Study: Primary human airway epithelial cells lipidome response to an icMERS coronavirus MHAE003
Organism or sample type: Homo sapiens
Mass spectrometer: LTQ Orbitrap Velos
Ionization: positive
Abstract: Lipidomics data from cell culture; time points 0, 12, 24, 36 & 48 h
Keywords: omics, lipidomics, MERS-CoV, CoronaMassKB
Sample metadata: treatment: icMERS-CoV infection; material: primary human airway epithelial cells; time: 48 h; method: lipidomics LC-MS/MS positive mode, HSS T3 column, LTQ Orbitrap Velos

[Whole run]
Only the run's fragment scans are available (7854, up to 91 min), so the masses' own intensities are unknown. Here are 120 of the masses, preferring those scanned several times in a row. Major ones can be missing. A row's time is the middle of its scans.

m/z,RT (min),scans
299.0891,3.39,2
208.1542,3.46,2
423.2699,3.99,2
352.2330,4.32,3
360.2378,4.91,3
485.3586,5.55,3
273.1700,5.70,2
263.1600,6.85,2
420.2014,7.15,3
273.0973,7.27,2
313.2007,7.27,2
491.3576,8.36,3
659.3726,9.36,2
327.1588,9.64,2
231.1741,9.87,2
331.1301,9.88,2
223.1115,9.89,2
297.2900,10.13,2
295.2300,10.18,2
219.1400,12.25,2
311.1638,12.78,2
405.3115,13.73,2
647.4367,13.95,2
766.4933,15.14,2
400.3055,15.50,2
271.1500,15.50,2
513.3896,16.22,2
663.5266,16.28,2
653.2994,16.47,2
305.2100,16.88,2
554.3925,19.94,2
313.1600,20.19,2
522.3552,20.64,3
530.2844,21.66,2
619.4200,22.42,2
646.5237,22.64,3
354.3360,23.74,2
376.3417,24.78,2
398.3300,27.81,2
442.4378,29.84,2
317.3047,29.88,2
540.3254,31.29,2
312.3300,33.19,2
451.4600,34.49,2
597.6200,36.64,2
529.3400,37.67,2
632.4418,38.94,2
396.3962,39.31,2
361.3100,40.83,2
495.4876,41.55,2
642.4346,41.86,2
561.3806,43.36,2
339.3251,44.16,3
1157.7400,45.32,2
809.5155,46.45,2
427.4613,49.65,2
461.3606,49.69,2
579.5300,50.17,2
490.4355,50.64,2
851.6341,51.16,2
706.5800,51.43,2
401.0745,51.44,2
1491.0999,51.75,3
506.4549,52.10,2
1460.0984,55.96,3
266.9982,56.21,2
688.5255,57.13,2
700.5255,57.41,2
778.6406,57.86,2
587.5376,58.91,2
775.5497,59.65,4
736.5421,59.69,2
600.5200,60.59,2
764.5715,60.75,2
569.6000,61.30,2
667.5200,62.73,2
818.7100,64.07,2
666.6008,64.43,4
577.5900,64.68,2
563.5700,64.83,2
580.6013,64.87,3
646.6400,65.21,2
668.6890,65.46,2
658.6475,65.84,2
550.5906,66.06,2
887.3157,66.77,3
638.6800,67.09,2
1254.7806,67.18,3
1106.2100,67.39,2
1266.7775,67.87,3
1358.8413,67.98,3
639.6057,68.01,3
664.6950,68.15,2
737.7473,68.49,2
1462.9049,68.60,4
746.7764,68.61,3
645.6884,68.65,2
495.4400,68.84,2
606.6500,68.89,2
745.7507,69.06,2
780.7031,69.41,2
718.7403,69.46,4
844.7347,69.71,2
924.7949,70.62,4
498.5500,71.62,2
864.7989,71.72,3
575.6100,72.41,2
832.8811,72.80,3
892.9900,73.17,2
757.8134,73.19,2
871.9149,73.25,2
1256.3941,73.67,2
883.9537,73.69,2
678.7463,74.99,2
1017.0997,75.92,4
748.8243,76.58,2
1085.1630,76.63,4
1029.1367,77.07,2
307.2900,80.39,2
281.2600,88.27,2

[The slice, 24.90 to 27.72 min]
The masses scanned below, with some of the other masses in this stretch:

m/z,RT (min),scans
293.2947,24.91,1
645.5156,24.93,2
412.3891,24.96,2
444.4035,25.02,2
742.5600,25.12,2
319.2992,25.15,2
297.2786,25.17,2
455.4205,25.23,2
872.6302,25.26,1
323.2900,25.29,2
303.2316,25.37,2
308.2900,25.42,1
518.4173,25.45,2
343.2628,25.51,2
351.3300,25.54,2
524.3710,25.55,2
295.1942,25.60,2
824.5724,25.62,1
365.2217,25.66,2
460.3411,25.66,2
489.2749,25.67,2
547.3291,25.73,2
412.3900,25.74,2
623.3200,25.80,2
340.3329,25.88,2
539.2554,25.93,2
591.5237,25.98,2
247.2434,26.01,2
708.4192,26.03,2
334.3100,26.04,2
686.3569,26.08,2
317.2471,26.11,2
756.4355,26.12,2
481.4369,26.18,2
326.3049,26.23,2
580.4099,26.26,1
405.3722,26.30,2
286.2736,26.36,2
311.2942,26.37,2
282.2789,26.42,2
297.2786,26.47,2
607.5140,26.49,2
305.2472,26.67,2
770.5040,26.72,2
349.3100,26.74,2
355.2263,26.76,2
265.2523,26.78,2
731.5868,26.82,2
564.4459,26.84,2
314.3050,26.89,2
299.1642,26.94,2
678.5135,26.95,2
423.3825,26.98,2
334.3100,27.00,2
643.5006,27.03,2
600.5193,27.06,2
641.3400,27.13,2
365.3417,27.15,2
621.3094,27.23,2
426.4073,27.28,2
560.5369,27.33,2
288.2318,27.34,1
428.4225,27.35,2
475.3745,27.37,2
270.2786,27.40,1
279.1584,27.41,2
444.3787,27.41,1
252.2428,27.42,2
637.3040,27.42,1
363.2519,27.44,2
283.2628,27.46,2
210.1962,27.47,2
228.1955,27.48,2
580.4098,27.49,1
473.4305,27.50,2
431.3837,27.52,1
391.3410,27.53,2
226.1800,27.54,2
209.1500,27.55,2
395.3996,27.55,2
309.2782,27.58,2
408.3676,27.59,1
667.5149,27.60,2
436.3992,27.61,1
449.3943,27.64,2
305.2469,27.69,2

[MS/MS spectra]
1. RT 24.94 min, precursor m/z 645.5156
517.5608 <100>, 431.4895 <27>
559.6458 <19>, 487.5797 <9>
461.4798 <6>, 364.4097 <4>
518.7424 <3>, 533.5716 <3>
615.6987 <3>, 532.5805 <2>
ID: Likely inorganic or metal-containing ion.

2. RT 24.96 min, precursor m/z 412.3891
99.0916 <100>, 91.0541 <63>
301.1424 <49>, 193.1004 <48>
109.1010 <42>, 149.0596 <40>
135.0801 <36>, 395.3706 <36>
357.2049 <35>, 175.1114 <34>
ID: By mass alone: 109.1010 C8H13+, 99.0916 C5H11N2+, 91.0541 C7H7+. Often a marker: 91.0541 (benzyl or tropylium); isomers are possible.

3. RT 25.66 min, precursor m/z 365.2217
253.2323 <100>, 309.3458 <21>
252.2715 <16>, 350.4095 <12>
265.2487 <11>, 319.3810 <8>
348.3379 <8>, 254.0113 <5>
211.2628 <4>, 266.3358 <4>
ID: Composition C23H29N2O2+; not identified further. This scan alone may not settle the call. Much of the strong signal is not assigned to this ion.

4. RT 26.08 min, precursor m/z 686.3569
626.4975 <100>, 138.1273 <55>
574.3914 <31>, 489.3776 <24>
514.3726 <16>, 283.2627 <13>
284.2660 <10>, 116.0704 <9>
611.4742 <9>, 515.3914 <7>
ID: By mass alone: 138.1273 C9H16N+, 116.0704 C5H10NO2+.

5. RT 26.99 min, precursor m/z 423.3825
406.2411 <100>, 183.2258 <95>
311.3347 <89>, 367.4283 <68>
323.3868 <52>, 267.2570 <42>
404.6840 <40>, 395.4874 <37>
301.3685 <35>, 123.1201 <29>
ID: Composition C27H51O3+; not identified further. This scan alone may not settle the call. Much of the strong signal is not assigned to this ion.

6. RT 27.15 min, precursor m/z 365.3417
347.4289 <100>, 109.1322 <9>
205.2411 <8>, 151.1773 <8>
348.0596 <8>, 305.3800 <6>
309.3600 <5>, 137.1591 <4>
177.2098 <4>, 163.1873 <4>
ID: Composition C24H45O2+; not identified further. This scan alone may not settle the call. Much of the strong signal is not assigned to this ion.

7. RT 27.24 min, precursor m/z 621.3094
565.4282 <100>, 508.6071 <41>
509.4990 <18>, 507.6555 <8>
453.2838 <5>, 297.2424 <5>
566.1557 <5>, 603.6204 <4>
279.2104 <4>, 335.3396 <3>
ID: Tentative composition C33H51O7P2+. This scan alone may not settle the call. Much of the strong signal is not assigned to this ion.

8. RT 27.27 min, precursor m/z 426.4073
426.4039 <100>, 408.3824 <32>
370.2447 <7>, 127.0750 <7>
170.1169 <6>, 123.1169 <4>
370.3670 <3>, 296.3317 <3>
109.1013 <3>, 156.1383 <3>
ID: By mass alone: 156.1383 C9H18NO+, 123.1169 C9H15+, 109.1013 C8H13+.

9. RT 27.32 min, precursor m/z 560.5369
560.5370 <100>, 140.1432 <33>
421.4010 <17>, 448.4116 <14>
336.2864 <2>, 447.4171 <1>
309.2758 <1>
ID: Tentative formulas, best first: C37H70NO2+ 0.75. Under C37H70NO2+: peaks explained: 448.4116 C29H54NO2+, 447.4171 C30H55O2+, 421.4010 C28H53O2+, 140.1432 C9H18N+.

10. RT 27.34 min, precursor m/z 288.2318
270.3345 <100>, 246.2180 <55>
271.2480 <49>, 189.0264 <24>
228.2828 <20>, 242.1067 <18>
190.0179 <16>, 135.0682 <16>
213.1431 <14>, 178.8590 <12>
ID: Tentative composition C19H30NO+. This scan alone may not settle the call.

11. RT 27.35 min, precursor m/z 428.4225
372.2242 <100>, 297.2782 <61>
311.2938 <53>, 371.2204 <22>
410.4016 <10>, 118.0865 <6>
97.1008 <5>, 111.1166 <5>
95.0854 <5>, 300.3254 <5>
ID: By mass alone: 118.0865 C5H12NO2+, 111.1166 C8H15+, 97.1008 C7H13+.

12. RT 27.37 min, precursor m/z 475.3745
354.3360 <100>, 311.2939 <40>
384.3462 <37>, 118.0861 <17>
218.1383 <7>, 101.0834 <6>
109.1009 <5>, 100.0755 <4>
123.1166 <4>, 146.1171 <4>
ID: Tentative formulas, best first: C25H51N2O6+ 0.68. If right, neutral C25H50N2O6, [M+H]+. Under C25H51N2O6+: fragment formulas: 384.3462 C23H46NO3+, 354.3360 C22H44NO2+, 311.2939 C20H39O2+, 218.1383 C10H20NO4+, 123.1166 C9H15+, 118.0861 C5H12NO2+, 109.1009 C8H13+, 100.0755 C5H10NO+.

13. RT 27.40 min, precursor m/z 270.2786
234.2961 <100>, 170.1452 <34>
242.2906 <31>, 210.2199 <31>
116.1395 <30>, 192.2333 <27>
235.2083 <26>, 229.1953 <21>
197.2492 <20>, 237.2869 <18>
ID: Tentative composition C17H36NO+. Much of the strong signal is not assigned to this ion.

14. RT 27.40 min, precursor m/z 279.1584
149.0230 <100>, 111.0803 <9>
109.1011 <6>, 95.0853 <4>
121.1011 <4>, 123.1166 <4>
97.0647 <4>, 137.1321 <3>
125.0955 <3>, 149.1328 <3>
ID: Likely formula C16H22O4 ([M+H]+, ion C16H23O4+). Likely class: Benzene and substituted derivatives.
Peaks:
- 149.0230 = C8H5O3+
- 121.1011 = C9H13+
- 111.0803 = C7H11O+
- 109.1011 = C8H13+
- 95.0853 = C7H11+

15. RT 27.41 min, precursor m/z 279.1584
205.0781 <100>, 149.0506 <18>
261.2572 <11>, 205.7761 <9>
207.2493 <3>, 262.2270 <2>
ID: Composition C16H23O4+; not identified further. This scan alone may not settle the call. Much of the strong signal is not assigned to this ion.

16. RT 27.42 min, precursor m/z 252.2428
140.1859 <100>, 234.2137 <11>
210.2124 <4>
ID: Composition C15H30N3+; not identified further. This scan alone may not settle the call. Much of the strong signal is not assigned to this ion.

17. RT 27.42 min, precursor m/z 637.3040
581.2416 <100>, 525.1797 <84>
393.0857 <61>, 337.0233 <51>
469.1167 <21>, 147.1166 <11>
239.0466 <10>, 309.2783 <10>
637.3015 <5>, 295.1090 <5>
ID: Tentative composition C33H51O8P2+.
Possible structures for C33H50O8P2 [M+H]+ (probability):
- CC(C)(C)c1ccc(OP2(=O)OCC3(CO2)COP(=O)(Oc2ccc(C(C)(C)C)cc2C(C)(C)C)OC3)c(C(C)(C)C)c1: 28%
- not listed: 72%
Peaks:
- 637.3015 = C33H51O8P2+ (precursor)
- 581.2416 = C29H43O8P2+
- 525.1797 = C25H35O8P2+
- 469.1167 = C21H27O8P2+
- 393.0857 = C15H23O8P2+
- 337.0233 = C11H15O8P2+
- 309.2783 = C20H37O2+
- 295.1090 = C15H20O4P+
- 239.0466 = C11H12O4P+
- 147.1166 = C11H15+

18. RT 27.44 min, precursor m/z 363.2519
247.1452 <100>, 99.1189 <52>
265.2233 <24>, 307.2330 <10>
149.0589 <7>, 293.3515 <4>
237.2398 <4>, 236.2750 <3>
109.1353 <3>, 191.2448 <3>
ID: Tentative composition C22H35O4+. Much of the strong signal is not assigned to this ion.

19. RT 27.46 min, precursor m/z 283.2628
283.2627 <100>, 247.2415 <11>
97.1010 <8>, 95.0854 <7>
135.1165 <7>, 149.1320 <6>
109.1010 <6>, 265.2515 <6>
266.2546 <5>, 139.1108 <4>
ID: Likely formula C18H34O2 ([M+H]+, ion C18H35O2+).
Peaks:
- 283.2627 = C18H35O2+ (precursor)
- 265.2515 = C18H33O+
- 247.2415 = C18H31+
- 149.1320 = C11H17+
- 139.1108 = C9H15O+
- 135.1165 = C10H15+
- 109.1010 = C8H13+
- 97.1010 = C7H13+
- 95.0854 = C7H11+

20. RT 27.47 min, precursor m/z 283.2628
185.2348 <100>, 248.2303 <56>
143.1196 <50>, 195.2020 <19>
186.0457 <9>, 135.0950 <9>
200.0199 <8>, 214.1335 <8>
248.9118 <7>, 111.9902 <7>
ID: Tentative composition C18H35O2+. Much of the strong signal is not assigned to this ion.

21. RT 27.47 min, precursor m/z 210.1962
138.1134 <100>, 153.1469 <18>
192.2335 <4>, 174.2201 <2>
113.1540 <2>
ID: Composition C12H24N3+; not identified further. This scan alone may not settle the call. Much of the strong signal is not assigned to this ion.

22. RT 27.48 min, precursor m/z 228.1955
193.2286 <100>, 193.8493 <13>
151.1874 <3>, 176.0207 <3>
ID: Composition C13H26NO2+; not identified further. Much of the strong signal is not assigned to this ion.

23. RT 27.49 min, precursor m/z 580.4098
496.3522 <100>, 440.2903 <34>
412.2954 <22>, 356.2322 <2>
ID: Tentative composition C35H54N3O4+.
Peaks:
- 496.3522 = C30H46N3O3+
- 440.2903 = C26H38N3O3+
- 412.2954 = C25H38N3O2+

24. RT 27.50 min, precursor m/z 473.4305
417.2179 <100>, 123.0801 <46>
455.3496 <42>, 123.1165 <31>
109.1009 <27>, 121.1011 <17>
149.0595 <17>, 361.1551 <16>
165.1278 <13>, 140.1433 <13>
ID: By mass alone: 165.1278 C11H17O+, 140.1433 C9H18N+, 123.1165 C9H15+, 121.1011 C9H13+, 109.1009 C8H13+.

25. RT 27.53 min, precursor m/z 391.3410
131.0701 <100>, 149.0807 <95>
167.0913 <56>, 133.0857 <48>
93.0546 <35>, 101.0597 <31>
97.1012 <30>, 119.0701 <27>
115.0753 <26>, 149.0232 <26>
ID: Likely formula C22H46O5 ([M+H]+, ion C22H47O5+).
Possible structures for C22H46O5 [M+H]+ (probability):
- CC(C)CCCC(C)CCCC(C)CCCOCC(O)COCC(O)CO: 26%
- 3-(3-hexadecoxy-2-hydroxypropoxy)propane-1,2-diol, CCCCCCCCCCCCCCCCOCC(O)COCC(O)CO: 14%
- not listed: 60%
Peaks:
- 167.0913 = C6H15O5+
- 149.0807 = C6H13O4+
- 131.0701 = C6H11O3+
- 119.0701 = C5H11O3+
- 115.0753 = C6H11O2+
- 101.0597 = C5H9O2+
- 97.1012 = C7H13+
- 93.0546 = C3H9O3+

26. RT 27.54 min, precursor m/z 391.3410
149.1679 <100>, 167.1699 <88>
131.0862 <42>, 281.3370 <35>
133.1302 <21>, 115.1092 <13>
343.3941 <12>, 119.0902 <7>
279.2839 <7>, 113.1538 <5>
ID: Composition C22H47O5+; not identified further. This scan alone may not settle the call. Much of the strong signal is not assigned to this ion.

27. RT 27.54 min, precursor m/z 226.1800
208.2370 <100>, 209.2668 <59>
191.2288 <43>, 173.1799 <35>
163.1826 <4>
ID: Composition C13H24NO2+; not identified further. This scan alone may not settle the call. Much of the strong signal is not assigned to this ion.

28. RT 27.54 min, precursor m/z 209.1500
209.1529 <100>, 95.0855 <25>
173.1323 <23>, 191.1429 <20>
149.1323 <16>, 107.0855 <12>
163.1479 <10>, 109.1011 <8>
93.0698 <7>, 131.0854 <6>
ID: Composition C13H21O2+; not identified further.
Peaks:
- 209.1529 = C13H21O2+ (precursor)
- 191.1429 = C13H19O+
- 173.1323 = C13H17+
- 163.1479 = C12H19+
- 149.1323 = C11H17+
- 131.0854 = C10H11+
- 109.1011 = C8H13+
- 107.0855 = C8H11+
- 95.0855 = C7H11+
- 93.0698 = C7H9+

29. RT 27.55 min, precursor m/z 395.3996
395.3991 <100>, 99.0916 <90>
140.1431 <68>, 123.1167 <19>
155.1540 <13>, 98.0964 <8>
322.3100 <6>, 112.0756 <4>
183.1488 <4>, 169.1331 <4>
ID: Tentative composition C25H51N2O+.
Peaks:
- 395.3991 = C25H51N2O+ (precursor)
- 322.3100 = C21H40NO+
- 183.1488 = C10H19N2O+
- 155.1540 = C9H19N2+
- 140.1431 = C9H18N+
- 123.1167 = C9H15+
- 112.0756 = C6H10NO+
- 99.0916 = C5H11N2+
- 98.0964 = C6H12N+

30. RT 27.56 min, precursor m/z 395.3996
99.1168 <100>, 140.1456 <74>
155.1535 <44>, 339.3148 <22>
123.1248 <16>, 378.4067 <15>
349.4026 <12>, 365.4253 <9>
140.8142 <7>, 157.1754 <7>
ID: Tentative composition C25H51N2O+. This scan alone may not settle the call.
Peaks:
- 155.1535 = C9H19N2+
- 99.1168 = C7H15+

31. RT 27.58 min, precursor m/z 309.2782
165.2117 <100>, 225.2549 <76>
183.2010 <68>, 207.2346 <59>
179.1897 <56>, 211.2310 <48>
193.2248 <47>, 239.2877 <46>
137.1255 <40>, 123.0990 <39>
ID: Tentative composition C20H37O2+. Much of the strong signal is not assigned to this ion.

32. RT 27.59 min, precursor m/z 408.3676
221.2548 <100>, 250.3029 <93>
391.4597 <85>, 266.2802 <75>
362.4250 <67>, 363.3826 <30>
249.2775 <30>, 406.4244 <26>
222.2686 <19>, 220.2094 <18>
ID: Tentative composition C22H50NO5+. This ion alone may not settle the call. Much of the strong signal is not assigned to this ion.

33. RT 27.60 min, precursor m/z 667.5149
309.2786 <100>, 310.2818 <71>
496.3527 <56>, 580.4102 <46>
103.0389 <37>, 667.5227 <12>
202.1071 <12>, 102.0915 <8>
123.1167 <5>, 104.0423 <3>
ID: Likely inorganic or metal-containing ion. This scan alone may not settle the call.

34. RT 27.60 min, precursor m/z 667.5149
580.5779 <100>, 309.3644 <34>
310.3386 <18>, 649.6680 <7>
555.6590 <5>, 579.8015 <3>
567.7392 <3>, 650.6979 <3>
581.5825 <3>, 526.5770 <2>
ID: Likely inorganic or metal-containing ion.

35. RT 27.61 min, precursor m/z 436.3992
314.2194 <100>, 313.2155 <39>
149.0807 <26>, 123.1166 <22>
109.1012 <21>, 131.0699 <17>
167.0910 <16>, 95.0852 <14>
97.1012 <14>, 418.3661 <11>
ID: By mass alone: 123.1166 C9H15+, 109.1012 C8H13+, 97.1012 C7H13+, 95.0852 C7H11+.

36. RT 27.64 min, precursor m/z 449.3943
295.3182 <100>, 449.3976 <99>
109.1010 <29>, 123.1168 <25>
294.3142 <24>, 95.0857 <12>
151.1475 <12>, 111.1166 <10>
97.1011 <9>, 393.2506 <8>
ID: By mass alone: 151.1475 C11H19+, 123.1168 C9H15+, 111.1166 C8H15+, 109.1010 C8H13+, 97.1011 C7H13+, 95.0857 C7H11+.

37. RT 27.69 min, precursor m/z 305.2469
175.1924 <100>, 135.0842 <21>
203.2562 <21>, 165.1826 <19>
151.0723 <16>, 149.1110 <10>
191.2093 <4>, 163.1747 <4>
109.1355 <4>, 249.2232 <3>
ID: Composition C20H33O2+; not identified further. This scan alone may not settle the call. Much of the strong signal is not assigned to this ion.

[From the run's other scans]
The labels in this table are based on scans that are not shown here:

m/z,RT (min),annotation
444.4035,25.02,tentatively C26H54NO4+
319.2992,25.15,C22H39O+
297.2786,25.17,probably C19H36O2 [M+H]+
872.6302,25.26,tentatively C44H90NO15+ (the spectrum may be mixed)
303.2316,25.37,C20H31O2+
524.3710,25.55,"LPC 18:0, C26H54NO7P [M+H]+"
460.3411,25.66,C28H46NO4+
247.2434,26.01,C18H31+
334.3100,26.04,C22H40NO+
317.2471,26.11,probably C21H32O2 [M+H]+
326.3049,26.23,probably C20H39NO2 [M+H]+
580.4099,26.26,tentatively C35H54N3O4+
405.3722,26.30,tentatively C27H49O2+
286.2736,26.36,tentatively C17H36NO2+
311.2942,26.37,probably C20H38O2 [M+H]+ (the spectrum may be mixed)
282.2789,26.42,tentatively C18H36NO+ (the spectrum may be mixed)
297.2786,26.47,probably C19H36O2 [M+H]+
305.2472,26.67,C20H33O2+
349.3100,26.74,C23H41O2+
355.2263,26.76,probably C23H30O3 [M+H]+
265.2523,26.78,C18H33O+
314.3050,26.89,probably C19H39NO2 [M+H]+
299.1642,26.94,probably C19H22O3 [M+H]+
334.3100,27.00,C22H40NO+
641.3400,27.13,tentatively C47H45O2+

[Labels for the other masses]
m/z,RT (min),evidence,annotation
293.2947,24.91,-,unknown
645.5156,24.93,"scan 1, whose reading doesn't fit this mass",unknown
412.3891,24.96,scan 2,unknown
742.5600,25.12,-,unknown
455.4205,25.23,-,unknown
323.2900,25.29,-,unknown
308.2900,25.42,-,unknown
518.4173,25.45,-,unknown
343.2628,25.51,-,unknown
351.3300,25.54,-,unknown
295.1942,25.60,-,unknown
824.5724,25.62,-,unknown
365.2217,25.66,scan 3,probably C23H29N2O2+ (the spectrum may be mixed)
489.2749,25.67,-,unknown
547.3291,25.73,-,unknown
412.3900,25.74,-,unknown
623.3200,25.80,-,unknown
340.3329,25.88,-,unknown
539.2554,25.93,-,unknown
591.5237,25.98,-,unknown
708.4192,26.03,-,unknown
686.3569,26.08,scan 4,unknown
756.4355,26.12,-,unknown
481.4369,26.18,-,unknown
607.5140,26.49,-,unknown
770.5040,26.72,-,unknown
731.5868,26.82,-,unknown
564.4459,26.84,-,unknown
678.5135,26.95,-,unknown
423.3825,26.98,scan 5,probably C27H51O3+ (the spectrum may be mixed)
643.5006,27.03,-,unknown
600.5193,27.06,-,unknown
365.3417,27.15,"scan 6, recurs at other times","probably C24H45O2+ (the spectrum may be mixed) (perhaps background, or a peak's tail)"
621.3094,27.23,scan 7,tentatively C33H51O7P2+ (the spectrum may be mixed)
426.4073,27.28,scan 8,unknown
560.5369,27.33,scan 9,unknown
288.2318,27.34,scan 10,tentatively C19H30NO+
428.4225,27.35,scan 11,unknown
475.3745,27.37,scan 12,unknown
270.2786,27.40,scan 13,tentatively C17H36NO+ (the spectrum may be mixed)
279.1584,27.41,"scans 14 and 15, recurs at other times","probably C16H22O4 [M+H]+ (perhaps background, or a peak's tail)"
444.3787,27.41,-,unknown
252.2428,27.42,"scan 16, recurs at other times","probably C15H30N3+ (the spectrum may be mixed) (perhaps background, or a peak's tail)"
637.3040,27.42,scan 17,tentatively C33H51O8P2+
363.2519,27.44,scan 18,tentatively C22H35O4+ (the spectrum may be mixed)
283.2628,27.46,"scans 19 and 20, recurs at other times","probably C18H34O2 [M+H]+ (perhaps background, or a peak's tail)"
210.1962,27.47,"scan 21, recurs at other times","probably C12H24N3+ (the spectrum may be mixed) (perhaps background, or a peak's tail)"
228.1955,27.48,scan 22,probably C13H26NO2+ (the spectrum may be mixed)
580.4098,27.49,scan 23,tentatively C35H54N3O4+
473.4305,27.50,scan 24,unknown
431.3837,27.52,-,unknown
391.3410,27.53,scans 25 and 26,probably C22H46O5 [M+H]+
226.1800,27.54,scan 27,probably C13H24NO2+ (the spectrum may be mixed)
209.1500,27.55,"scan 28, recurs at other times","C13H21O2+ (perhaps background, or a peak's tail)"
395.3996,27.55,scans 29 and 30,tentatively C25H51N2O+
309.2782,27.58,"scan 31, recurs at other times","tentatively C20H37O2+ (the spectrum may be mixed) (perhaps background, or a peak's tail)"
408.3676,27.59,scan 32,tentatively C22H50NO5+ (the spectrum may be mixed)
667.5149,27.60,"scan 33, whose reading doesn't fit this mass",unknown
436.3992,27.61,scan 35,unknown
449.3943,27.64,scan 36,unknown
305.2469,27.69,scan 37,probably C20H33O2+ (the spectrum may be mixed)